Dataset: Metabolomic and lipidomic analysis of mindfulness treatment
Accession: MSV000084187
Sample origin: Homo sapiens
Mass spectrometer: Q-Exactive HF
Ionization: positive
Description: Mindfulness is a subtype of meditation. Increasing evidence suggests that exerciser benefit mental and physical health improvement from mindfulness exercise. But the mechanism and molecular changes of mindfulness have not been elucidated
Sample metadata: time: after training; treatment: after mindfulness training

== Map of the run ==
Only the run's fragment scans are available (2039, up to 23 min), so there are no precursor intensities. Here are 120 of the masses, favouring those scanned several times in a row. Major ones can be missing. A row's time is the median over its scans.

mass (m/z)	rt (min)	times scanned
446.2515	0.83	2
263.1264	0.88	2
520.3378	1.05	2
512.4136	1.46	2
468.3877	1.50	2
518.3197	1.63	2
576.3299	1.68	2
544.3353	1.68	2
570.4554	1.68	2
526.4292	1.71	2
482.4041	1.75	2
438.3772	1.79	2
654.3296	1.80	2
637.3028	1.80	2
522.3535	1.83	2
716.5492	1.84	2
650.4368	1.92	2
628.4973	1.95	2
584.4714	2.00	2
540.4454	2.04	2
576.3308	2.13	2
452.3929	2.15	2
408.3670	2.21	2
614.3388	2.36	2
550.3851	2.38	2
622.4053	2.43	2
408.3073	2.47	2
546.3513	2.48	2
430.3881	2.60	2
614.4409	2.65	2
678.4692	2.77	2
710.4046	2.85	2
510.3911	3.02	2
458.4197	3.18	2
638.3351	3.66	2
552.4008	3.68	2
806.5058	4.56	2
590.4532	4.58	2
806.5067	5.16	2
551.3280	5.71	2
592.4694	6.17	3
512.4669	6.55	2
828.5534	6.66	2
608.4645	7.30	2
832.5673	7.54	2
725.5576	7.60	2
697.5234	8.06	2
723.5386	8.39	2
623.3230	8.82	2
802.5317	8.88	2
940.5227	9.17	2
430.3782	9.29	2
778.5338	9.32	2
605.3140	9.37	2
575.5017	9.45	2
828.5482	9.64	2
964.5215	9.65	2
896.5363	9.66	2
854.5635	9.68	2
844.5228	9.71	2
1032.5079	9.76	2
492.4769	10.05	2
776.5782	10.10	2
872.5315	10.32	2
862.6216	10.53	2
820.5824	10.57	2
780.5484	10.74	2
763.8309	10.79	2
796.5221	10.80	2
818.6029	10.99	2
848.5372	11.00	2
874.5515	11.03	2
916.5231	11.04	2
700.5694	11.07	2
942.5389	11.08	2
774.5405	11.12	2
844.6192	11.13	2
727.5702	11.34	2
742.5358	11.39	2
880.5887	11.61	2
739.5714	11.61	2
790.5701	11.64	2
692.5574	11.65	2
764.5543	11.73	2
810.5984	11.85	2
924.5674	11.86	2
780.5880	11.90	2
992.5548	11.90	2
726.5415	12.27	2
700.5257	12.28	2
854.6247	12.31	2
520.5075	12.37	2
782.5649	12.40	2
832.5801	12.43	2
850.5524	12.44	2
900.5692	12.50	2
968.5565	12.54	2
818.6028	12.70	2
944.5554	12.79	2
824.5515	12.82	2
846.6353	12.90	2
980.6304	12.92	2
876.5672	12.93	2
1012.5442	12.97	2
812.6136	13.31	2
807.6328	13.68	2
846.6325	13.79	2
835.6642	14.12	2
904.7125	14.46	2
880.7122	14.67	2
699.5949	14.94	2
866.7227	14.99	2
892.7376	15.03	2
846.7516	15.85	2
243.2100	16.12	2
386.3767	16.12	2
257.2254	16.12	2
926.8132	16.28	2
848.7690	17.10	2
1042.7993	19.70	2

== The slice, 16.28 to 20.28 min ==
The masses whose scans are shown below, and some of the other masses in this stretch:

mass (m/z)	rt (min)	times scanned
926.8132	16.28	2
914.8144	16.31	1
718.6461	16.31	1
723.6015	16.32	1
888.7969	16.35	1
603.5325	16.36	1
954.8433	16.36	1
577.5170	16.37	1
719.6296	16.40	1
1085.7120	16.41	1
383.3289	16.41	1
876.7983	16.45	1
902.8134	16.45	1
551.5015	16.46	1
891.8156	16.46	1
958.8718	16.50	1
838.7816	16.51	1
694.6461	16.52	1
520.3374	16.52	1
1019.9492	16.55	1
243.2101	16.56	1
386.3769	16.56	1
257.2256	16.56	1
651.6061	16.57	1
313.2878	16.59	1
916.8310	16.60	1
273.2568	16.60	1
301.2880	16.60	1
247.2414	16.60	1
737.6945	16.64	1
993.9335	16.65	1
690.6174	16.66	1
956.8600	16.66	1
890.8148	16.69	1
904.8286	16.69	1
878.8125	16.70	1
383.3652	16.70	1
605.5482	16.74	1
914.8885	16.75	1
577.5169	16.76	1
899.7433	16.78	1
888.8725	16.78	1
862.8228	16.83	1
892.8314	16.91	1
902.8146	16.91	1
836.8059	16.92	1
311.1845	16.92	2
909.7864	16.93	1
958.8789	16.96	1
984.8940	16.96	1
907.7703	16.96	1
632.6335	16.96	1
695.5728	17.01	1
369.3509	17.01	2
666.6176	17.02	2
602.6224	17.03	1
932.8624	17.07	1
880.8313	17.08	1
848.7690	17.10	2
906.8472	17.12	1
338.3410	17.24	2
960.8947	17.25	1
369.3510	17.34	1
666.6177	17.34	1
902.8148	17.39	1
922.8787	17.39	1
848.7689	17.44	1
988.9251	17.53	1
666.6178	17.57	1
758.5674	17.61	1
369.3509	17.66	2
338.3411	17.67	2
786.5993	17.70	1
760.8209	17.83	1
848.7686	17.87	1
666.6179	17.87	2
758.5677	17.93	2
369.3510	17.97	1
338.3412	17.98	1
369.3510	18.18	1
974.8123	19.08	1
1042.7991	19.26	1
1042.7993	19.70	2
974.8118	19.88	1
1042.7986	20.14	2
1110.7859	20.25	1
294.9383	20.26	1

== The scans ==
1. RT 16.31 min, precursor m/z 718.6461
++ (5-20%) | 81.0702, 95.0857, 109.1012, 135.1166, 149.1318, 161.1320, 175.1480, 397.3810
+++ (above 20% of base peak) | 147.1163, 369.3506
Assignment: Lipid: CE 22:4 (C49H80O2, [M+NH4]+).
Peaks: 369.3506 C27H45+; 175.1480 C13H19+; 161.1320 C12H17+; 149.1318 C11H17+; 147.1163 C11H15+; 135.1166 C10H15+; 109.1012 C8H13+; 95.0857 C7H11+; 81.0702 C6H9+

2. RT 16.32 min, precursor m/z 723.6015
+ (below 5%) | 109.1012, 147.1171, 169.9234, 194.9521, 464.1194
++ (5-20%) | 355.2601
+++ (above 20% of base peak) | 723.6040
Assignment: Appears at about the same time as scan 1, and together they fit one molecule, C49H80O2, as [M+NH4]+ there and [M+Na]+ here. A weak lead: CE 22:4, C49H80O2, [M+Na]+. This ion alone may not settle the call. (p = 0.51).
Peaks: 723.6040 C49H80NaO2+ (precursor); 355.2601 C22H36NaO2+; 147.1171 C11H15+; 109.1012 C8H13+

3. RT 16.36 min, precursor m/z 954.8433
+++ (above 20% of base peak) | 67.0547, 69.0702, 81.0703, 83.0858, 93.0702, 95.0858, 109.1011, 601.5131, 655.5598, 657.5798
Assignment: Best ion formula, uncertain: C61H112NO6+.
Peaks: 657.5798 C43H77O4+; 109.1011 C8H13+; 95.0858 C7H11+; 93.0702 C7H9+; 83.0858 C6H11+; 81.0703 C6H9+; 69.0702 C5H9+; 67.0547 C5H7+

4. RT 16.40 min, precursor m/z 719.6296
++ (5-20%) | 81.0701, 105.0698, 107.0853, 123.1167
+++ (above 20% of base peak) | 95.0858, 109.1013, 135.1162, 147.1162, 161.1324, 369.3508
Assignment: [M+H]+ of C49H82O3; a weak lead is CCCCCc1oc(CCCCCCCCCCC(=O)OC2CCC3(C)C(=CCC4C3CCC3(C)C(C(C)CCCC(C)C)CCC43)C2)c(C)c1C or something close to it. (p = 0.51). Likely class: Steroids and steroid derivatives.
Peaks: 369.3508 C27H45+; 161.1324 C12H17+; 147.1162 C11H15+; 135.1162 C10H15+; 123.1167 C9H15+; 109.1013 C8H13+; 107.0853 C8H11+; 105.0698 C8H9+; 95.0858 C7H11+; 81.0701 C6H9+
Candidates for C49H82O3 [M+H]+, with the chance of each: CCCCCc1oc(CCCCCCCCCCC(=O)OC2CCC3(C)C(=CCC4C3CCC3(C)C(C(C)CCCC(C)C)CCC43)C2)c(C)c1C 22%; CCCc1oc(CCCCCCCCCCCCC(=O)OC2CCC3(C)C(=CCC4C3CCC3(C)C(C(C)CCCC(C)C)CCC43)C2)c(C)c1C 11%; none of these 67%

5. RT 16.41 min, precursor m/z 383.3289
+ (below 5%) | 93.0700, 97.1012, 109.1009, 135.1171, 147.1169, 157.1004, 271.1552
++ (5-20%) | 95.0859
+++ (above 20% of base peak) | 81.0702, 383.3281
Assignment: Formula candidates: C27H43O+ 0.79. Under C27H43O+: fragment formulas: 157.1004 C12H13+, 147.1169 C11H15+, 135.1171 C10H15+, 109.1009 C8H13+, 97.1012 C7H13+, 95.0859 C7H11+, 93.0700 C7H9+, 81.0702 C6H9+.

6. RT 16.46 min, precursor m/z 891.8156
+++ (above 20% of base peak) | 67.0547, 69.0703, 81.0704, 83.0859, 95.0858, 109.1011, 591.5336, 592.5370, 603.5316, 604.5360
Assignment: Ion formula C56H108NO6+; adduct and structure open. The selected precursor is its M+1 isotope peak. (p = 0.98)

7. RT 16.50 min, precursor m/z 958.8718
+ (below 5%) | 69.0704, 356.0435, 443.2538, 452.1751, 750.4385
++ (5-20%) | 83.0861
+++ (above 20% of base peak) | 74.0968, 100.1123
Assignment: Small ions: 100.1123 C6H14N+, 83.0861 C6H11+, 74.0968 C4H12N+.

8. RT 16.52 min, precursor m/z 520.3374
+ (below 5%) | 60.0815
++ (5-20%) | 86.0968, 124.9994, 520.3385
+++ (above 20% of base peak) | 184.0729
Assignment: Probably LPC 18:2, C26H50NO7P, as [M+H]+. (p = 0.79).
Peaks: 520.3385 C26H51NO7P+ (precursor); 184.0729 C5H15NO4P+; 124.9994 C2H6O4P+; 86.0968 C5H12N+

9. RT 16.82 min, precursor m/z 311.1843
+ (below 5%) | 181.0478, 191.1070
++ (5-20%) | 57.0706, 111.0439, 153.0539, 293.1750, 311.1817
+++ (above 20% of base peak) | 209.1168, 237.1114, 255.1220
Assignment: Likely formula C17H26O5 ([M+H]+, ion C17H27O5+). (p = 0.83).
Peaks: 293.1750 C17H25O4+ (H2O lost); 255.1220 C13H19O5+ (C4H8 lost); 237.1114 C13H17O4+ (C4H10O lost); 209.1168 C12H17O3+ (C5H10O2 lost); 191.1070 C12H15O2+ (C5H12O3 lost); 153.0539 C8H9O3+ (C9H18O2 lost); 111.0439 C6H7O2+; 57.0706 C4H9+

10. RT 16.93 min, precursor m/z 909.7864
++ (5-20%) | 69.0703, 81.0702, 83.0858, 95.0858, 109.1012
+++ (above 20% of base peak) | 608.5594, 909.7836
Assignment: Small ions: 109.1012 C8H13+, 95.0858 C7H11+, 83.0858 C6H11+, 81.0702 C6H9+, 69.0703 C5H9+.

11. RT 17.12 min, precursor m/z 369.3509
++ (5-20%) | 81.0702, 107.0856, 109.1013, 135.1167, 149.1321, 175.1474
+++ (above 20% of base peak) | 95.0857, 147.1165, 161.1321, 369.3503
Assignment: Ion formula C27H45+; adduct and structure open. (p = 1.00). Likely class: Steroids and steroid derivatives. Possibly formed in the source.
Peaks: 369.3503 C27H45+ (precursor); 175.1474 C13H19+ (C14H26 lost); 161.1321 C12H17+; 149.1321 C11H17+; 147.1165 C11H15+; 135.1167 C10H15+; 109.1013 C8H13+; 107.0856 C8H11+; 95.0857 C7H11+; 81.0702 C6H9+

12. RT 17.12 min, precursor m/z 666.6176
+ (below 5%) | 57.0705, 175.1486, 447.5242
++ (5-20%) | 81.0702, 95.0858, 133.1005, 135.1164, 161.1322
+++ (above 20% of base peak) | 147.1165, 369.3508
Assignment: Level 3: CE 18:2 | C45H76O2 | [M+NH4]+.
Peaks: 369.3508 C27H45+; 175.1486 C13H19+; 161.1322 C12H17+; 147.1165 C11H15+; 135.1164 C10H15+; 133.1005 C10H13+; 95.0858 C7H11+; 81.0702 C6H9+; 57.0705 C4H9+

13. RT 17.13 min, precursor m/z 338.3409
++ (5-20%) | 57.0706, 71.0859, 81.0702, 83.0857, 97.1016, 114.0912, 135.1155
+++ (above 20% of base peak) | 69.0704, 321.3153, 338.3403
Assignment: Ion formula C22H44NO+; adduct and structure open. (p = 1.00).
Peaks: 338.3403 C22H44NO+ (precursor); 321.3153 C22H41O+ (NH3 lost); 114.0912 C6H12NO+; 97.1016 C7H13+; 83.0857 C6H11+; 81.0702 C6H9+; 71.0859 C5H11+; 69.0704 C5H9+; 57.0706 C4H9+

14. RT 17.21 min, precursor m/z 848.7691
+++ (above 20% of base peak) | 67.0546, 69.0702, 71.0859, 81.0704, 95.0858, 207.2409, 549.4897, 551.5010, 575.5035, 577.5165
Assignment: triacylglycerol; TG 50:2; C53H98O6; [M+NH4]+. Sum composition; the individual chains are not resolved.
Peaks: 575.5035 C37H67O4+; 549.4897 C35H65O4+; 95.0858 C7H11+; 81.0704 C6H9+; 71.0859 C5H11+; 69.0702 C5H9+; 67.0546 C5H7+

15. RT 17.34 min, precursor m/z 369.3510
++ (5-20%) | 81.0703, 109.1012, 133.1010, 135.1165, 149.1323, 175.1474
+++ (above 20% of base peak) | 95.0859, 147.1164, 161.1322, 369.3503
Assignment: Ion formula C27H45+; adduct and structure open. (p = 1.00). Likely class: Steroids and steroid derivatives. Possibly formed in the source.
Peaks: 369.3503 C27H45+ (precursor); 175.1474 C13H19+ (C14H26 lost); 161.1322 C12H17+; 149.1323 C11H17+; 147.1164 C11H15+; 135.1165 C10H15+; 133.1010 C10H13+; 109.1012 C8H13+; 95.0859 C7H11+; 81.0703 C6H9+

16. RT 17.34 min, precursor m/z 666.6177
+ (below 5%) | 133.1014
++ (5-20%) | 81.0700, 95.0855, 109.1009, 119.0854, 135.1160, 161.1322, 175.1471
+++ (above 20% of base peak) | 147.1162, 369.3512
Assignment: [M+NH4]+ of CE 18:2, C45H76O2 (rule-based lipid annotation).
Peaks: 369.3512 C27H45+; 161.1322 C12H17+; 147.1162 C11H15+; 135.1160 C10H15+; 133.1014 C10H13+; 119.0854 C9H11+; 109.1009 C8H13+; 95.0855 C7H11+; 81.0700 C6H9+

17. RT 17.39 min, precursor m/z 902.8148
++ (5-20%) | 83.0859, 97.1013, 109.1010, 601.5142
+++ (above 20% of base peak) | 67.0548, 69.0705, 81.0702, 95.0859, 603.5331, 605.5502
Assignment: Level 3: TG 54:3 | C57H104O6 | [M+NH4]+.
Peaks: 605.5502 C39H73O4+; 603.5331 C39H71O4+; 109.1010 C8H13+; 97.1013 C7H13+; 95.0859 C7H11+; 83.0859 C6H11+; 81.0702 C6H9+; 69.0705 C5H9+; 67.0548 C5H7+

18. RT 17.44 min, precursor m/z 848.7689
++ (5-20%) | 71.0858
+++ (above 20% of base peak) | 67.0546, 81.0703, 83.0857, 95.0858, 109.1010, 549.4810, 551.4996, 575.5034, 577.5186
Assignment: [M+NH4]+ of TG 50:2, C53H98O6 (rule-based lipid annotation). Sum composition; the individual chains are not resolved.
Peaks: 577.5186 C37H69O4+; 575.5034 C37H67O4+; 109.1010 C8H13+; 95.0858 C7H11+; 83.0857 C6H11+; 81.0703 C6H9+; 71.0858 C5H11+; 67.0546 C5H7+

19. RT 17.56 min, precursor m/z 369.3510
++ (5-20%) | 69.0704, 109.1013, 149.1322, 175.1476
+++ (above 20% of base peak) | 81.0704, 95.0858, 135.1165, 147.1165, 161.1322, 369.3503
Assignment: Ion formula C27H45+; adduct and structure open. (p = 1.00). Likely class: Steroids and steroid derivatives. Possibly formed in the source.
Peaks: 369.3503 C27H45+ (precursor); 175.1476 C13H19+ (C14H26 lost); 161.1322 C12H17+; 149.1322 C11H17+; 147.1165 C11H15+; 135.1165 C10H15+; 109.1013 C8H13+; 95.0858 C7H11+; 81.0704 C6H9+; 69.0704 C5H9+

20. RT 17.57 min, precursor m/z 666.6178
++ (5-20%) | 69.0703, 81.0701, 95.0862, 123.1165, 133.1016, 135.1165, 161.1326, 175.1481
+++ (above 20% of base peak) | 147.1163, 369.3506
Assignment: Lipid: CE 18:2 (C45H76O2, [M+NH4]+). The chain is known only by its carbons and double bonds.
Peaks: 369.3506 C27H45+; 175.1481 C13H19+; 161.1326 C12H17+; 147.1163 C11H15+; 135.1165 C10H15+; 133.1016 C10H13+; 123.1165 C9H15+; 95.0862 C7H11+; 81.0701 C6H9+; 69.0703 C5H9+

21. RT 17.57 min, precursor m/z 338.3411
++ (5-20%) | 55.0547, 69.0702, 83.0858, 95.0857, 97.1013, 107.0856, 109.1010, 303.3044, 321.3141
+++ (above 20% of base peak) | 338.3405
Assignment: Ion formula C22H44NO+; adduct and structure open. (p = 1.00). Likely class: Fatty Acyls.
Peaks: 338.3405 C22H44NO+ (precursor); 321.3141 C22H41O+ (NH3 lost); 303.3044 C22H39+ (H2O + NH3 lost); 109.1010 C8H13+; 107.0856 C8H11+; 97.1013 C7H13+; 95.0857 C7H11+; 83.0858 C6H11+; 69.0702 C5H9+; 55.0547 C4H7+

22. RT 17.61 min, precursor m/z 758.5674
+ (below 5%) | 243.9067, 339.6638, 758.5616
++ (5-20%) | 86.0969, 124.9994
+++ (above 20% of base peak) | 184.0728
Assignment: PC 34:2, C42H80NO8P, [M+H]+; phosphatidylcholine by its class-specific fragments. Sum composition; the individual chains are not resolved.
Peaks: 758.5616 C42H81NO8P+ (precursor); 184.0728 C5H15NO4P+; 124.9994 C2H6O4P+; 86.0969 C5H12N+

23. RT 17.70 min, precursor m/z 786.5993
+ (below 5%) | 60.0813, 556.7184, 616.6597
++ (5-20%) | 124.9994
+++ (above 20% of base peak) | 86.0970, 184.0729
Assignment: Fragments are those of a phosphatidylcholine. Mass fits PC 36:2, C44H84NO8P, as [M+H]+.
Peaks: 184.0729 C5H15NO4P+; 124.9994 C2H6O4P+; 86.0970 C5H12N+

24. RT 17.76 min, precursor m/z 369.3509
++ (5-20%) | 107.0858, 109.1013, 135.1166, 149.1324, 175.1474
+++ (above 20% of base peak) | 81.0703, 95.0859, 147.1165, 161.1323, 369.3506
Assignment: Ion formula C27H45+; adduct and structure open. (p = 1.00). Likely class: Steroids and steroid derivatives. Possibly formed in the source.
Peaks: 369.3506 C27H45+ (precursor); 175.1474 C13H19+ (C14H26 lost); 161.1323 C12H17+; 149.1324 C11H17+; 147.1165 C11H15+; 135.1166 C10H15+; 109.1013 C8H13+; 107.0858 C8H11+; 95.0859 C7H11+; 81.0703 C6H9+

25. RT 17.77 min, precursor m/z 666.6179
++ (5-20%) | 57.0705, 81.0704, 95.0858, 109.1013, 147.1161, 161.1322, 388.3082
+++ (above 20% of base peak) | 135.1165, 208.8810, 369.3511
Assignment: Fragments are those of a cholesteryl ester. Mass fits CE 18:2, C45H76O2, as [M+NH4]+.
Peaks: 369.3511 C27H45+; 161.1322 C12H17+; 147.1161 C11H15+; 135.1165 C10H15+; 109.1013 C8H13+; 95.0858 C7H11+; 81.0704 C6H9+; 57.0705 C4H9+

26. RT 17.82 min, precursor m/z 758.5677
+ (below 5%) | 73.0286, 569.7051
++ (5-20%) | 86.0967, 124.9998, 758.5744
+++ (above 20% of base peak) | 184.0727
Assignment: Level 3: PC 34:2 | C42H80NO8P | [M+H]+. Sum composition; the individual chains are not resolved.
Peaks: 758.5744 C42H81NO8P+ (precursor); 184.0727 C5H15NO4P+; 124.9998 C2H6O4P+; 86.0967 C5H12N+

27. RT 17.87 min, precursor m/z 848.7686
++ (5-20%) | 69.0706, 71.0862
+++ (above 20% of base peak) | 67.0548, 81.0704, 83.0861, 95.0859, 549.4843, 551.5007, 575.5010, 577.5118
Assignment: triacylglycerol; TG 50:2; C53H98O6; [M+NH4]+.
Peaks: 95.0859 C7H11+; 83.0861 C6H11+; 81.0704 C6H9+; 71.0862 C5H11+; 69.0706 C5H9+; 67.0548 C5H7+

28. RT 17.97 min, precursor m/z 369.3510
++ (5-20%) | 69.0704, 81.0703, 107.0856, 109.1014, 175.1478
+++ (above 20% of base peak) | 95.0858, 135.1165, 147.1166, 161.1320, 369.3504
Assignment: Ion formula C27H45+; adduct and structure open. (p = 1.00). Likely class: Steroids and steroid derivatives. Possibly formed in the source.
Peaks: 369.3504 C27H45+ (precursor); 175.1478 C13H19+ (C14H26 lost); 161.1320 C12H17+; 147.1166 C11H15+; 135.1165 C10H15+; 109.1014 C8H13+; 107.0856 C8H11+; 95.0858 C7H11+; 81.0703 C6H9+; 69.0704 C5H9+

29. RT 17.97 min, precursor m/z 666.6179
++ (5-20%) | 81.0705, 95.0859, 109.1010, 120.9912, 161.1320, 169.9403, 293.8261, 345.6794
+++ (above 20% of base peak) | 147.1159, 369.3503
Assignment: Fragments are those of a cholesteryl ester. Mass fits CE 18:2, C45H76O2, as [M+NH4]+. The chain is known only by its carbons and double bonds.
Peaks: 369.3503 C27H45+; 161.1320 C12H17+; 109.1010 C8H13+; 95.0859 C7H11+; 81.0705 C6H9+

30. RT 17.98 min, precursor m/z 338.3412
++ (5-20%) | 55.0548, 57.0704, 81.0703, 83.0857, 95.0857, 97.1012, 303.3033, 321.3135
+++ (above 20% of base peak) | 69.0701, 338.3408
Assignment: FA 22:1 amide, C22H43NO, [M+H]+ (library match).
Peaks: 338.3408 C22H44NO+ (precursor); 97.1012 C7H13+; 95.0857 C7H11+; 83.0857 C6H11+; 81.0703 C6H9+; 69.0701 C5H9+; 57.0704 C4H9+; 55.0548 C4H7+

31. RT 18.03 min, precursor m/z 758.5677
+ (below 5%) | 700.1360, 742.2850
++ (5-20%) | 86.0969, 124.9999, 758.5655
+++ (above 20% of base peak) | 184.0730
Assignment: PC 34:2, C42H80NO8P, [M+H]+; phosphatidylcholine by its class-specific fragments. Only the total of carbons and double bonds is known.
Peaks: 758.5655 C42H81NO8P+ (precursor); 184.0730 C5H15NO4P+; 124.9999 C2H6O4P+; 86.0969 C5H12N+

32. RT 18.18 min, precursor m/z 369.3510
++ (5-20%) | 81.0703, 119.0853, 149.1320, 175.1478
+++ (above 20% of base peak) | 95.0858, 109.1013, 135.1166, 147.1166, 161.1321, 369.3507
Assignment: Ion formula C27H45+; adduct and structure open. (p = 1.00). Likely class: Steroids and steroid derivatives.
Peaks: 369.3507 C27H45+ (precursor); 175.1478 C13H19+ (C14H26 lost); 161.1321 C12H17+; 149.1320 C11H17+; 147.1166 C11H15+; 135.1166 C10H15+; 119.0853 C9H11+; 109.1013 C8H13+; 95.0858 C7H11+; 81.0703 C6H9+

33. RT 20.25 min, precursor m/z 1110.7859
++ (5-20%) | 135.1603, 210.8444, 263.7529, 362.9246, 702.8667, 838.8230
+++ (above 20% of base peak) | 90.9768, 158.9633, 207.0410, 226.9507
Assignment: Likely salt cluster ion. A better scan would help confirm this. (p = 0.87)

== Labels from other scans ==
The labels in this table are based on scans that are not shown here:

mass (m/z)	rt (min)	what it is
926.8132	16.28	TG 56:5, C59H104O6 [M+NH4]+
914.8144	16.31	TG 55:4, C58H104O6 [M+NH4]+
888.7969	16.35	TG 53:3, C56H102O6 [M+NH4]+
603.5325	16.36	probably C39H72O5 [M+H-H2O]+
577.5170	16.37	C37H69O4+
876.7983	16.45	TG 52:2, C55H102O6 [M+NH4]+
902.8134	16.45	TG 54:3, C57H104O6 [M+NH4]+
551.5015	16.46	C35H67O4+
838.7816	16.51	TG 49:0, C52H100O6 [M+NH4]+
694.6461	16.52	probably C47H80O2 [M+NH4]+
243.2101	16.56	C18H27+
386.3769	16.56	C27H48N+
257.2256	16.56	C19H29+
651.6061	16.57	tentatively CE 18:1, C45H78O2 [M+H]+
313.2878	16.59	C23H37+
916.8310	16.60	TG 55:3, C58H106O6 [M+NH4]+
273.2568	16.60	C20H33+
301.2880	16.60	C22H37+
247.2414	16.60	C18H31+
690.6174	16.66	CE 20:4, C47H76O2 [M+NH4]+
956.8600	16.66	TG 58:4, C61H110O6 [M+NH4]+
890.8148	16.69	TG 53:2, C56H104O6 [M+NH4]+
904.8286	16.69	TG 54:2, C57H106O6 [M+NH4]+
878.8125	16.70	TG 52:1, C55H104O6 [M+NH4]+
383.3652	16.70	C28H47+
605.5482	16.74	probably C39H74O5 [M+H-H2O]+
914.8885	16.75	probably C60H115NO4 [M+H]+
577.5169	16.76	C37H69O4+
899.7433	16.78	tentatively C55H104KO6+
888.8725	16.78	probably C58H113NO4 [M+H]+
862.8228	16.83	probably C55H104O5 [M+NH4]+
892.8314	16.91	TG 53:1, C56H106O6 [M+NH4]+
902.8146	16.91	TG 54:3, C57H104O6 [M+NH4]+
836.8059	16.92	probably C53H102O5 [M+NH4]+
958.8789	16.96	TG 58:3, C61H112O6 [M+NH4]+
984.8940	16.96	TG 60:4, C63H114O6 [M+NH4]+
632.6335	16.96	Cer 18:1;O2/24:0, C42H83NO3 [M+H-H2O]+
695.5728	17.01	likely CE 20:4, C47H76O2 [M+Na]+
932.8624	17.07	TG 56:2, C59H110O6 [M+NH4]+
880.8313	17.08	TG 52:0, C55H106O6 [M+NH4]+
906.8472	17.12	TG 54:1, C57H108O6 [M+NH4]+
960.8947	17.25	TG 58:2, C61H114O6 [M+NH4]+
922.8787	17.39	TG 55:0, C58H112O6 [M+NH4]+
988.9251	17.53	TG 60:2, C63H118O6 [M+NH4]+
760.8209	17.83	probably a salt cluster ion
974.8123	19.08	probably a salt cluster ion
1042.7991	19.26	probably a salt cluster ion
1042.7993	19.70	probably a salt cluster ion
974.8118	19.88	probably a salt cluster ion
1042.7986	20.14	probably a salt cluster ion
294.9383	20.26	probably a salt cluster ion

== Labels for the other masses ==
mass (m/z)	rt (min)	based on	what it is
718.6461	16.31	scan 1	CE 22:4, C49H80O2 [M+NH4]+
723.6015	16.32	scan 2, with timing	probably [M+Na]+ of the molecule that gives 718.6461 (CE 22:4)
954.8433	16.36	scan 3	tentatively C61H112NO6+
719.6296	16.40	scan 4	tentatively CCCCCc1oc(CCCCCCCCCCC(=O)OC2CCC3(C)C(=CCC4C3CCC3(C)C(C(C)CCCC(C)C)CCC43)C2)c(C)c1C or an isomer, C49H82O3 [M+H]+
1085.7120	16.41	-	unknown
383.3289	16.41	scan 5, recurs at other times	unknown (perhaps background, or a peak's tail)
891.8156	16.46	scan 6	perhaps an isotope peak of C56H108NO6+
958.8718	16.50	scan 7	unknown
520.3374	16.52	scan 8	likely LPC 18:2, C26H50NO7P [M+H]+
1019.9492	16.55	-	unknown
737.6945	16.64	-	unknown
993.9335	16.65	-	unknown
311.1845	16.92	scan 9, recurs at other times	probably C17H26O5 [M+H]+ (perhaps background, or a peak's tail)
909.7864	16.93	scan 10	unknown
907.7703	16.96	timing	probably [M+Na]+ of the molecule that gives 902.8146 (TG 54:3)
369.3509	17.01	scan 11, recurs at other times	C27H45+ (perhaps background, or a peak's tail)
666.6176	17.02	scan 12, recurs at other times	CE 18:2, C45H76O2 [M+NH4]+ (perhaps background, or a peak's tail)
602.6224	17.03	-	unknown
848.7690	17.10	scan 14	TG 50:2, C53H98O6 [M+NH4]+
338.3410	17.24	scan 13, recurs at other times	C22H44NO+ (perhaps background, or a peak's tail)
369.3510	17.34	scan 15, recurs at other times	C27H45+ (perhaps background, or a peak's tail)
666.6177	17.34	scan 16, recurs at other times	CE 18:2, C45H76O2 [M+NH4]+ (perhaps background, or a peak's tail)
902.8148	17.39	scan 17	TG 54:3, C57H104O6 [M+NH4]+
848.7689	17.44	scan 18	TG 50:2, C53H98O6 [M+NH4]+
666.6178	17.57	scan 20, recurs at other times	CE 18:2, C45H76O2 [M+NH4]+ (perhaps background, or a peak's tail)
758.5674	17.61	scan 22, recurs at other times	PC 34:2, C42H80NO8P [M+H]+ (perhaps background, or a peak's tail)
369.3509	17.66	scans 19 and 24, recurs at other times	C27H45+ (perhaps background, or a peak's tail)
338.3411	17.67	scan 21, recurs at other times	C22H44NO+ (perhaps background, or a peak's tail)
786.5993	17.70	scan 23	PC 36:2, C44H84NO8P [M+H]+
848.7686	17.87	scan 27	TG 50:2, C53H98O6 [M+NH4]+
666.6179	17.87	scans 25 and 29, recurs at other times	CE 18:2, C45H76O2 [M+NH4]+ (perhaps background, or a peak's tail)
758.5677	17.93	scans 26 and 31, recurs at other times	PC 34:2, C42H80NO8P [M+H]+ (perhaps background, or a peak's tail)
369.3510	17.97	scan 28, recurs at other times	C27H45+ (perhaps background, or a peak's tail)
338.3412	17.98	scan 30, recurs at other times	putatively FA 22:1 amide, C22H43NO [M+H]+, usually a lab contaminant (perhaps background, or a peak's tail)
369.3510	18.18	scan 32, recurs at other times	C27H45+ (perhaps background, or a peak's tail)
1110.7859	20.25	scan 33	probably a salt cluster ion

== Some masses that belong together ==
- At 16.31 min, 2 masses probably come from one molecule, CE 22:4 (C49H80O2): 718.6461 [M+NH4]+ and 723.6015 [M+Na]+.
- At 16.91 min, 2 masses probably come from one molecule, TG 54:3 (C57H104O6): 902.8146 [M+NH4]+ and 907.7703 [M+Na]+.